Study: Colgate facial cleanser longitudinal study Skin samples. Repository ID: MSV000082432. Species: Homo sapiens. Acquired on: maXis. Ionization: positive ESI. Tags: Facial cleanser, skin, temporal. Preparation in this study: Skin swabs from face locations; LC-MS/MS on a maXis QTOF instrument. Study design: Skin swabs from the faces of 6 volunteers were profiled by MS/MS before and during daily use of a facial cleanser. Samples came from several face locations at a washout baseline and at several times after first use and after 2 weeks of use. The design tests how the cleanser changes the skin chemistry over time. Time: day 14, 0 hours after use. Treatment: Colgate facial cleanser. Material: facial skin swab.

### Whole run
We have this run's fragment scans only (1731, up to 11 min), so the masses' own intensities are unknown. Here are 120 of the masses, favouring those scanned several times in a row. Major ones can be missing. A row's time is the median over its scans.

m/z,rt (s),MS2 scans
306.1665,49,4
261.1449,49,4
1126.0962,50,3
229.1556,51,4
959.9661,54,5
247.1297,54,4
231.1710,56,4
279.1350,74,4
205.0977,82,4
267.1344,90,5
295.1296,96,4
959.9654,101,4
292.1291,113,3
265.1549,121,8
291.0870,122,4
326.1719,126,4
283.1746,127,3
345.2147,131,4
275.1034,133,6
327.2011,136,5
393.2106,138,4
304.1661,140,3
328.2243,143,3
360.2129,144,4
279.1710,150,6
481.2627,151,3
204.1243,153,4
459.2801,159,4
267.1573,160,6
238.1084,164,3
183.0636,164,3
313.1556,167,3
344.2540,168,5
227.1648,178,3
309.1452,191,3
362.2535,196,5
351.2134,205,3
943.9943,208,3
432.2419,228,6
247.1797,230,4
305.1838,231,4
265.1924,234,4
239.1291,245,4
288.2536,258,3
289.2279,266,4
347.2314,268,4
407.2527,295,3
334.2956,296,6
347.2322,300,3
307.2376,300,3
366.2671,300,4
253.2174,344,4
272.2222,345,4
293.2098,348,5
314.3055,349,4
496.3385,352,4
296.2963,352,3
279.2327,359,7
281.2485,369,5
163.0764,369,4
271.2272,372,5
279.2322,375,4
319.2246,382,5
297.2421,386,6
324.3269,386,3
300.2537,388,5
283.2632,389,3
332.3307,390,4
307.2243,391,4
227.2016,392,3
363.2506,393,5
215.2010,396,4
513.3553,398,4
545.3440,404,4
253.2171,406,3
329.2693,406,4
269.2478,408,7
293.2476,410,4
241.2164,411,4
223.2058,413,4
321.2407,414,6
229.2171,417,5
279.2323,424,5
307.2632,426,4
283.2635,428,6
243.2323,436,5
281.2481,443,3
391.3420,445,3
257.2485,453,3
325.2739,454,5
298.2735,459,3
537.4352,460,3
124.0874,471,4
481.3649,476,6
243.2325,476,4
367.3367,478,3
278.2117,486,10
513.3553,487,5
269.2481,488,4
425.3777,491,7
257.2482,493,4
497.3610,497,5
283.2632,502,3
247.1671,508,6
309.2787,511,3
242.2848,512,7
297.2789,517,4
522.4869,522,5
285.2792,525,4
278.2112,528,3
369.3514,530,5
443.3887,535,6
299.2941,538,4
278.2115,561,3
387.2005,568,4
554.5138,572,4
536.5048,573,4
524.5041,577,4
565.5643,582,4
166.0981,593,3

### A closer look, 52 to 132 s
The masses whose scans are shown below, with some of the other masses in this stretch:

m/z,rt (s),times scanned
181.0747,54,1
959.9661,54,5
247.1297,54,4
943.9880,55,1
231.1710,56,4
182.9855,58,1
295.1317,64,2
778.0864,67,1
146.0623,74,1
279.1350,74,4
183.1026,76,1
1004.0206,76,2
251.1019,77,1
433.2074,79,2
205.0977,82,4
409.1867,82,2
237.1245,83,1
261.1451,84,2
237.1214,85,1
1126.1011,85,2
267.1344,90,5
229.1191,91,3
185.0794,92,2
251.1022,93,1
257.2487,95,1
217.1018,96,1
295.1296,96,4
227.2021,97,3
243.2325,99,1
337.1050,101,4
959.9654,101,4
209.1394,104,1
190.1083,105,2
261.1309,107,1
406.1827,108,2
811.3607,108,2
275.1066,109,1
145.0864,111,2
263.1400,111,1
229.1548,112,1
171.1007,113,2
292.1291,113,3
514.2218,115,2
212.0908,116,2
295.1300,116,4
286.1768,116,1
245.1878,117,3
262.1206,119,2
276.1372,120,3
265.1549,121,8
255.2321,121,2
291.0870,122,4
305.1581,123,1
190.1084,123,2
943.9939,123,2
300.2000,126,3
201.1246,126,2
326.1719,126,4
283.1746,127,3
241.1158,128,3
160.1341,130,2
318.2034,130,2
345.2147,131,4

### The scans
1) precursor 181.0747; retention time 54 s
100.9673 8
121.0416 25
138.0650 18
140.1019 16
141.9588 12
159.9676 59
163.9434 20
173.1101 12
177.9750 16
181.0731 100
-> Likely inorganic or metal-containing ion. This scan alone may not settle the call.

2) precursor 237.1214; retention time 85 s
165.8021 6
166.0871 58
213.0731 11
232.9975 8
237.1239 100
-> Tentatively Ala-phe, CC(N)C(=O)NC(Cc1ccccc1)C(=O)O or a related isomer (C12H16N2O3, [M+H]+). This scan alone may not settle the call.
Fragment ions:
- 237.1239: C12H17N2O3+ precursor
- 166.0871: C9H12NO2+
Possible structures for C12H16N2O3 [M+H]+ (probability):
- Ala-phe, CC(N)C(=O)NC(Cc1ccccc1)C(=O)O, p=34%
- beta-Ala-Phe, NCCC(=O)NC(Cc1ccccc1)C(=O)O, p=4%
- not listed, p=62%

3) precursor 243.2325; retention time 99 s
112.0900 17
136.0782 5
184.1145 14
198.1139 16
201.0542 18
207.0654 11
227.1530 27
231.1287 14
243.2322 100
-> Best ion formula, uncertain: C15H31O2+. This scan alone may not settle the call.

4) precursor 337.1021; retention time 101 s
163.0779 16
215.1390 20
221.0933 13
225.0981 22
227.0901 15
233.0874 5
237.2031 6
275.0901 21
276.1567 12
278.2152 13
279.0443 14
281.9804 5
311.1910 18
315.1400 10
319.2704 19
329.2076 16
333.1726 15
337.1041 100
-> Best ion formula, uncertain: C18H18NaO5+. Another ion of the same compound would help confirm this. Much of the strong signal is not assigned to this ion.

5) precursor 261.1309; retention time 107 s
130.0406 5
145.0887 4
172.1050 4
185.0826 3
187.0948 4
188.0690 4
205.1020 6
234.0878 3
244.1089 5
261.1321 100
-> Composition C10H22NaO6+; not identified further. Another ion of the same compound would help confirm this.

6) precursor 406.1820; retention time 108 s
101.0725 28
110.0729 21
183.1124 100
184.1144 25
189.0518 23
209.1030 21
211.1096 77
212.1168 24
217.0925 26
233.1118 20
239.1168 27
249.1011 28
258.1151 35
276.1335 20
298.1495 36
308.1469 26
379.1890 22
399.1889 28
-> Best ion formula, uncertain: C21H28NO7+. This scan alone may not settle the call. Much of the strong signal is not assigned to this ion.

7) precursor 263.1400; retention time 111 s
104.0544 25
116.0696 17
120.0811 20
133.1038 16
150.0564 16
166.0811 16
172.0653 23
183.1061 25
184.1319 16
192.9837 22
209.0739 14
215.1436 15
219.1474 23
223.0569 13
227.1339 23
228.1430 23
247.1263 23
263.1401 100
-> Best ion formula, uncertain: C14H19N2O3+. This scan alone may not settle the call. Much of the strong signal is not assigned to this ion.

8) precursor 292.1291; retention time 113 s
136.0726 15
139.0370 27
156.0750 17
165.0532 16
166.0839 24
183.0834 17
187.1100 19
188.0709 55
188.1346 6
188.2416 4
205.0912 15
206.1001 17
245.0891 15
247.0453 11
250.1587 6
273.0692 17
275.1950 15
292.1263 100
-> Composition C14H18N3O4+; not identified further. This scan alone may not settle the call.

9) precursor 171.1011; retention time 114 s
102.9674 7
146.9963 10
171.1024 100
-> Best ion formula, uncertain: C9H15O3+. This scan alone may not settle the call.

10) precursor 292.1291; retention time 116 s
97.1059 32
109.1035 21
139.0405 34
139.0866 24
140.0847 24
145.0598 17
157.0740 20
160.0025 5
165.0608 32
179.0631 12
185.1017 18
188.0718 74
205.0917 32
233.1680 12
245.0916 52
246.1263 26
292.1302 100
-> Likely formula C14H17N3O4 ([M+H]+, ion C14H18N3O4+). This scan alone may not settle the call.
Fragment ions:
- 292.1302: C14H18N3O4+ precursor
- 245.0916: C13H13N2O3+
- 188.0718: C11H10NO2+
- 145.0598: C5H9N2O3+
- 139.0866: C7H11N2O+
Possible structures for C14H17N3O4 [M+H]+ (probability):
- NC(CO)C(=O)NC(Cc1c[nH]c2ccccc12)C(=O)O, p=20%
- not listed, p=80%

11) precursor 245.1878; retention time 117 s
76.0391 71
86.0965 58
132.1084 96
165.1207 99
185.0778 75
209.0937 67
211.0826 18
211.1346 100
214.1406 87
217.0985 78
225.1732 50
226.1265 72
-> Best ion formula, uncertain: C12H25N2O3+. This scan alone may not settle the call.

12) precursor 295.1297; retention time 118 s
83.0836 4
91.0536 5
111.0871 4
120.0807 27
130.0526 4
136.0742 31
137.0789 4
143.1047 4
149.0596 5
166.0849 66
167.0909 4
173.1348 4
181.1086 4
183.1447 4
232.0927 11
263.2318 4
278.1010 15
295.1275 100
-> Tentatively Glutamylphenylalanine, NC(CCC(=O)NC(Cc1ccccc1)C(=O)O)C(=O)O (C14H18N2O5, [M+H]+). Likely class: Carboxylic acids and derivatives.
Fragment ions:
- 278.1010: C14H16NO5+
- 166.0849: C9H12NO2+
- 149.0596: C9H9O2+
- 136.0742: C8H10NO+
- 120.0807: C8H10N+
- 91.0536: C7H7+
Possible structures for C14H18N2O5 [M+H]+ (probability):
- Glutamylphenylalanine, NC(CCC(=O)NC(Cc1ccccc1)C(=O)O)C(=O)O, p=61%
- not listed, p=39%

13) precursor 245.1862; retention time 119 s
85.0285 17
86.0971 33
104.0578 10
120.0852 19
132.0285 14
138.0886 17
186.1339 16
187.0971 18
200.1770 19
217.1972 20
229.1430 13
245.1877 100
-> Composition C12H25N2O3+; not identified further. This scan alone may not settle the call.

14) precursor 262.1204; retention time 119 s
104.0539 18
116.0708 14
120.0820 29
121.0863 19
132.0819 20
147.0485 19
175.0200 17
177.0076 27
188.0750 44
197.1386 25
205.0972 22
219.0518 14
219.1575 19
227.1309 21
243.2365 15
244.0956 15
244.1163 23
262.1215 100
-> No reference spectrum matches. No confident formula. Small ions: 121.0863 C5H13O3+, 116.0708 C5H10NO2+.

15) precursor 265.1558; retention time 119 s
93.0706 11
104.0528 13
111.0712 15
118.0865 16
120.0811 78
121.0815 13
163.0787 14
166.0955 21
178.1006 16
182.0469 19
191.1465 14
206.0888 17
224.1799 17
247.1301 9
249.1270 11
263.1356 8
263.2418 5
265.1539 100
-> Composition C14H21N2O3+; not identified further. This scan alone may not settle the call.

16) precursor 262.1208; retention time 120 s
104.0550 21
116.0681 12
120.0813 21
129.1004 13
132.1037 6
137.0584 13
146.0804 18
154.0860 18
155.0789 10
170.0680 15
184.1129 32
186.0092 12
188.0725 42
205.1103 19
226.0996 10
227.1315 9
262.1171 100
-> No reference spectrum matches. No confident formula. Losses from the precursor: 2 H2O to 226.0996. Small ions: 146.0804 C6H12NO3+, 120.0813 C8H10N+.

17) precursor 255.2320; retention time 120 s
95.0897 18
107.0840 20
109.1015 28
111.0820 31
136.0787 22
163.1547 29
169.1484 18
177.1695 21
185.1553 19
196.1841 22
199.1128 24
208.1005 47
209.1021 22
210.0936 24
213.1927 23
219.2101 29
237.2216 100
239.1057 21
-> Likely formula C16H30O2 ([M+H]+, ion C16H31O2+). Much of the strong signal is not assigned to this ion.

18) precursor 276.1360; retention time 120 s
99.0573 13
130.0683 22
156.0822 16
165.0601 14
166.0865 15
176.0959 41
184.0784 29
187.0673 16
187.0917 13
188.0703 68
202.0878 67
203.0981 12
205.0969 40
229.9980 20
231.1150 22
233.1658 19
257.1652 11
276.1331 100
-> Best ion formula, uncertain: C14H18N3O3+. This scan alone may not settle the call.

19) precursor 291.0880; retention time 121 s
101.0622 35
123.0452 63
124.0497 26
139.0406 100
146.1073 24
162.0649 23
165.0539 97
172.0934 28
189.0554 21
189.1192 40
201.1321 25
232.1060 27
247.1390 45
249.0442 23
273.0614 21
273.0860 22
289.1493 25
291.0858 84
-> Likely formula C15H14O6 ([M+H]+, ion C15H15O6+). Much of the strong signal is not assigned to this ion.

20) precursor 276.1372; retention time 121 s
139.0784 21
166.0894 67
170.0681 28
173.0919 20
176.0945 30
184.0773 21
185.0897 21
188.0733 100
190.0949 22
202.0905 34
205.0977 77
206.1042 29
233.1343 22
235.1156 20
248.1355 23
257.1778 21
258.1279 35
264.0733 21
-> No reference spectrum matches. Formula candidates: C11H22N3O3S+ 0.11; C12H23NO4P+ 0.11. Losses from the precursor: H2O to 258.1279.

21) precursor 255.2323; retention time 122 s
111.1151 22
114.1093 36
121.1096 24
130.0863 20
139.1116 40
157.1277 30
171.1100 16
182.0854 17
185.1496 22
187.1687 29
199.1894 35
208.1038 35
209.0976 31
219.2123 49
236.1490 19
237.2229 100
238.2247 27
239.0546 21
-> Likely formula C16H30O2 ([M+H]+, ion C16H31O2+). Much of the strong signal is not assigned to this ion.

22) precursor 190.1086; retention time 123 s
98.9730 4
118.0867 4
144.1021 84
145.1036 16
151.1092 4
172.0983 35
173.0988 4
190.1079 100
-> Best ion formula, uncertain: C8H16NO4+. This scan alone may not settle the call.
Fragment ions:
- 190.1079: C8H16NO4+ precursor
- 144.1021: C7H14NO2+
- 118.0867: C5H12NO2+

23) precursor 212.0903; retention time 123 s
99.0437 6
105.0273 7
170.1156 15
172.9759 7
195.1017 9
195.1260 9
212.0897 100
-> Best ion formula, uncertain: C8H15NNaO4+. This scan alone may not settle the call.

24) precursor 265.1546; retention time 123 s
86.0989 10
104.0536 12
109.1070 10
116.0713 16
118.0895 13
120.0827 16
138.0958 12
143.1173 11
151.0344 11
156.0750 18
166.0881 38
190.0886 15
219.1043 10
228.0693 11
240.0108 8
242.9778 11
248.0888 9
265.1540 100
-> Composition C14H21N2O3+; not identified further. This scan alone may not settle the call.

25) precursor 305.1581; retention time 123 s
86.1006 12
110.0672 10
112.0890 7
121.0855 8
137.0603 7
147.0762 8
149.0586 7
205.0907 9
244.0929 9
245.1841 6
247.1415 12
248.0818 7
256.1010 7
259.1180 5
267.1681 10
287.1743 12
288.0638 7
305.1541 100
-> Best ion formula, uncertain: C12H26NaO7+. Another ion of the same compound would help confirm this.

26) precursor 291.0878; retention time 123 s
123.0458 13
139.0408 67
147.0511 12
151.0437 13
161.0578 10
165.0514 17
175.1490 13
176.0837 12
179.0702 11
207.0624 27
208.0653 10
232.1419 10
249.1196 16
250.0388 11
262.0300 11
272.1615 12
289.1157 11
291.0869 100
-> Likely formula C15H14O6 ([M+H]+, ion C15H15O6+). Much of the strong signal is not assigned to this ion.

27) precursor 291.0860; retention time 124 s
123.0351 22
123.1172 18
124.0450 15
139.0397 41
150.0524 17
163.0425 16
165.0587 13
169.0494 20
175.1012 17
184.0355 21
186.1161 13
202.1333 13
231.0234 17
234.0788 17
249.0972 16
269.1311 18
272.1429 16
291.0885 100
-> Likely formula C15H14O6 ([M+H]+, ion C15H15O6+).

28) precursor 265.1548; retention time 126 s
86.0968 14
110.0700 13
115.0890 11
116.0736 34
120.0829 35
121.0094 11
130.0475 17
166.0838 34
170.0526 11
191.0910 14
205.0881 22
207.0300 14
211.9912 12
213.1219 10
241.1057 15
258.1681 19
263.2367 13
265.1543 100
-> Composition C14H21N2O3+; not identified further. This scan alone may not settle the call. Much of the strong signal is not assigned to this ion.

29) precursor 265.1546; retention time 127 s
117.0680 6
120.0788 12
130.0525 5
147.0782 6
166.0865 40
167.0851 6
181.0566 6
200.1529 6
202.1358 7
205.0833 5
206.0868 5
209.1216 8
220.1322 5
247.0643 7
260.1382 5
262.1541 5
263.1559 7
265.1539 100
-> Best ion formula, uncertain: C14H21N2O3+.

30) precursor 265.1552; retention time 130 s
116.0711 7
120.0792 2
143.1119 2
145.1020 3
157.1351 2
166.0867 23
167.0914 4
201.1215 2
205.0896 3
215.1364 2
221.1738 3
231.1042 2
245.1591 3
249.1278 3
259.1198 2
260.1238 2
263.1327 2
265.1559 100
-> Likely formula C14H20N2O3 ([M+H]+, ion C14H21N2O3+). This scan alone may not settle the call.
Fragment ions:
- 265.1559: C14H21N2O3+ precursor
- 201.1215: C9H17N2O3+
- 166.0867: C9H12NO2+
- 145.1020: C11H13+
- 120.0792: C8H10N+
- 116.0711: C5H10NO2+

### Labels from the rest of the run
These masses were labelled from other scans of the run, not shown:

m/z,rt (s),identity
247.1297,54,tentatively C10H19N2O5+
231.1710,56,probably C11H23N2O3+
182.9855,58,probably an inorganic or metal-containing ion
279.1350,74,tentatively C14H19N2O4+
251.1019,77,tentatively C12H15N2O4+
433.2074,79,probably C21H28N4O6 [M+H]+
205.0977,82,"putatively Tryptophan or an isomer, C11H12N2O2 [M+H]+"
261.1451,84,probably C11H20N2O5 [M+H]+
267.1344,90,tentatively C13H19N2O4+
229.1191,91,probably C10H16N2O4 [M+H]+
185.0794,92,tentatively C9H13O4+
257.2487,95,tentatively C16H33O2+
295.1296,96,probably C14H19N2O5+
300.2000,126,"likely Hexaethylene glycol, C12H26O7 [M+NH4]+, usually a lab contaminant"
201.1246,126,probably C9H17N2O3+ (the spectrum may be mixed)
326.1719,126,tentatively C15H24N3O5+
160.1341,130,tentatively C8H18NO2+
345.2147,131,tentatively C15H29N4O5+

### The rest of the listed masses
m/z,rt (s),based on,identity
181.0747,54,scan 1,probably an inorganic or metal-containing ion
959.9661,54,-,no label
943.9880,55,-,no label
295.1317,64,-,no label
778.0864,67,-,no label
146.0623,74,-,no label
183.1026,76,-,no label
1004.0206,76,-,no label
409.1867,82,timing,probably [2M+H]+ of the molecule that gives 205.0977 (putatively Tryptophan or an isomer)
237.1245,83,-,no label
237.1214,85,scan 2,"tentatively Ala-phe or an isomer, C12H16N2O3 [M+H]+"
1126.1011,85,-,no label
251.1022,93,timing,probably [M+Na]+ of the molecule that gives 229.1191 (C10H16N2O4)
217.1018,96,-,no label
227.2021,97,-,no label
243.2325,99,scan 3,tentatively C15H31O2+
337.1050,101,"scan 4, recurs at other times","tentatively C18H18NaO5+ (the spectrum may be mixed) (perhaps background, or a peak's tail)"
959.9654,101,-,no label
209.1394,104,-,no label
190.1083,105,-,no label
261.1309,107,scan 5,probably C10H22NaO6+
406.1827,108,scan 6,tentatively C21H28NO7+ (the spectrum may be mixed)
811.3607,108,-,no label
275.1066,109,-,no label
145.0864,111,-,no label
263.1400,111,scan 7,tentatively C14H19N2O3+ (the spectrum may be mixed)
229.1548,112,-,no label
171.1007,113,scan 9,tentatively C9H15O3+
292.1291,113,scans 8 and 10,probably C14H17N3O4 [M+H]+
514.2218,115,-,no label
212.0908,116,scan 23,tentatively C8H15NNaO4+
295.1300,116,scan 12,"tentatively Glutamylphenylalanine, C14H18N2O5 [M+H]+"
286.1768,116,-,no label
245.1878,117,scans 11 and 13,tentatively C12H25N2O3+
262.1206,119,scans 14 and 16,no label
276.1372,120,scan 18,tentatively C14H18N3O3+
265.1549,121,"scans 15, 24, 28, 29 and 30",probably C14H20N2O3 [M+H]+
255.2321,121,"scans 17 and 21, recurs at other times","probably C16H30O2 [M+H]+ (the spectrum may be mixed) (perhaps background, or a peak's tail)"
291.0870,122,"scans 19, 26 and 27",probably C15H14O6 [M+H]+ (the spectrum may be mixed)
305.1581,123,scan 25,tentatively C12H26NaO7+
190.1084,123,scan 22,tentatively C8H16NO4+
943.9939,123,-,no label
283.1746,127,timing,"probably [M+H]+ of the molecule that gives 300.2000 (likely Hexaethylene glycol), usually a lab contaminant"
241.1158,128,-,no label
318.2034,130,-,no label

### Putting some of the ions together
- At 82 s, 2 masses probably come from one molecule, putatively Tryptophan or an isomer (C11H12N2O2): 205.0977 [M+H]+ and 409.1867 [2M+H]+.
- At 91 s, 2 masses probably come from one molecule, C10H16N2O4: 229.1191 [M+H]+ and 251.1022 [M+Na]+.
- At 126 s, 2 masses probably come from one molecule, likely Hexaethylene glycol (C12H26O7), usually a lab contaminant: 300.2000 [M+NH4]+ and 283.1746 [M+H]+.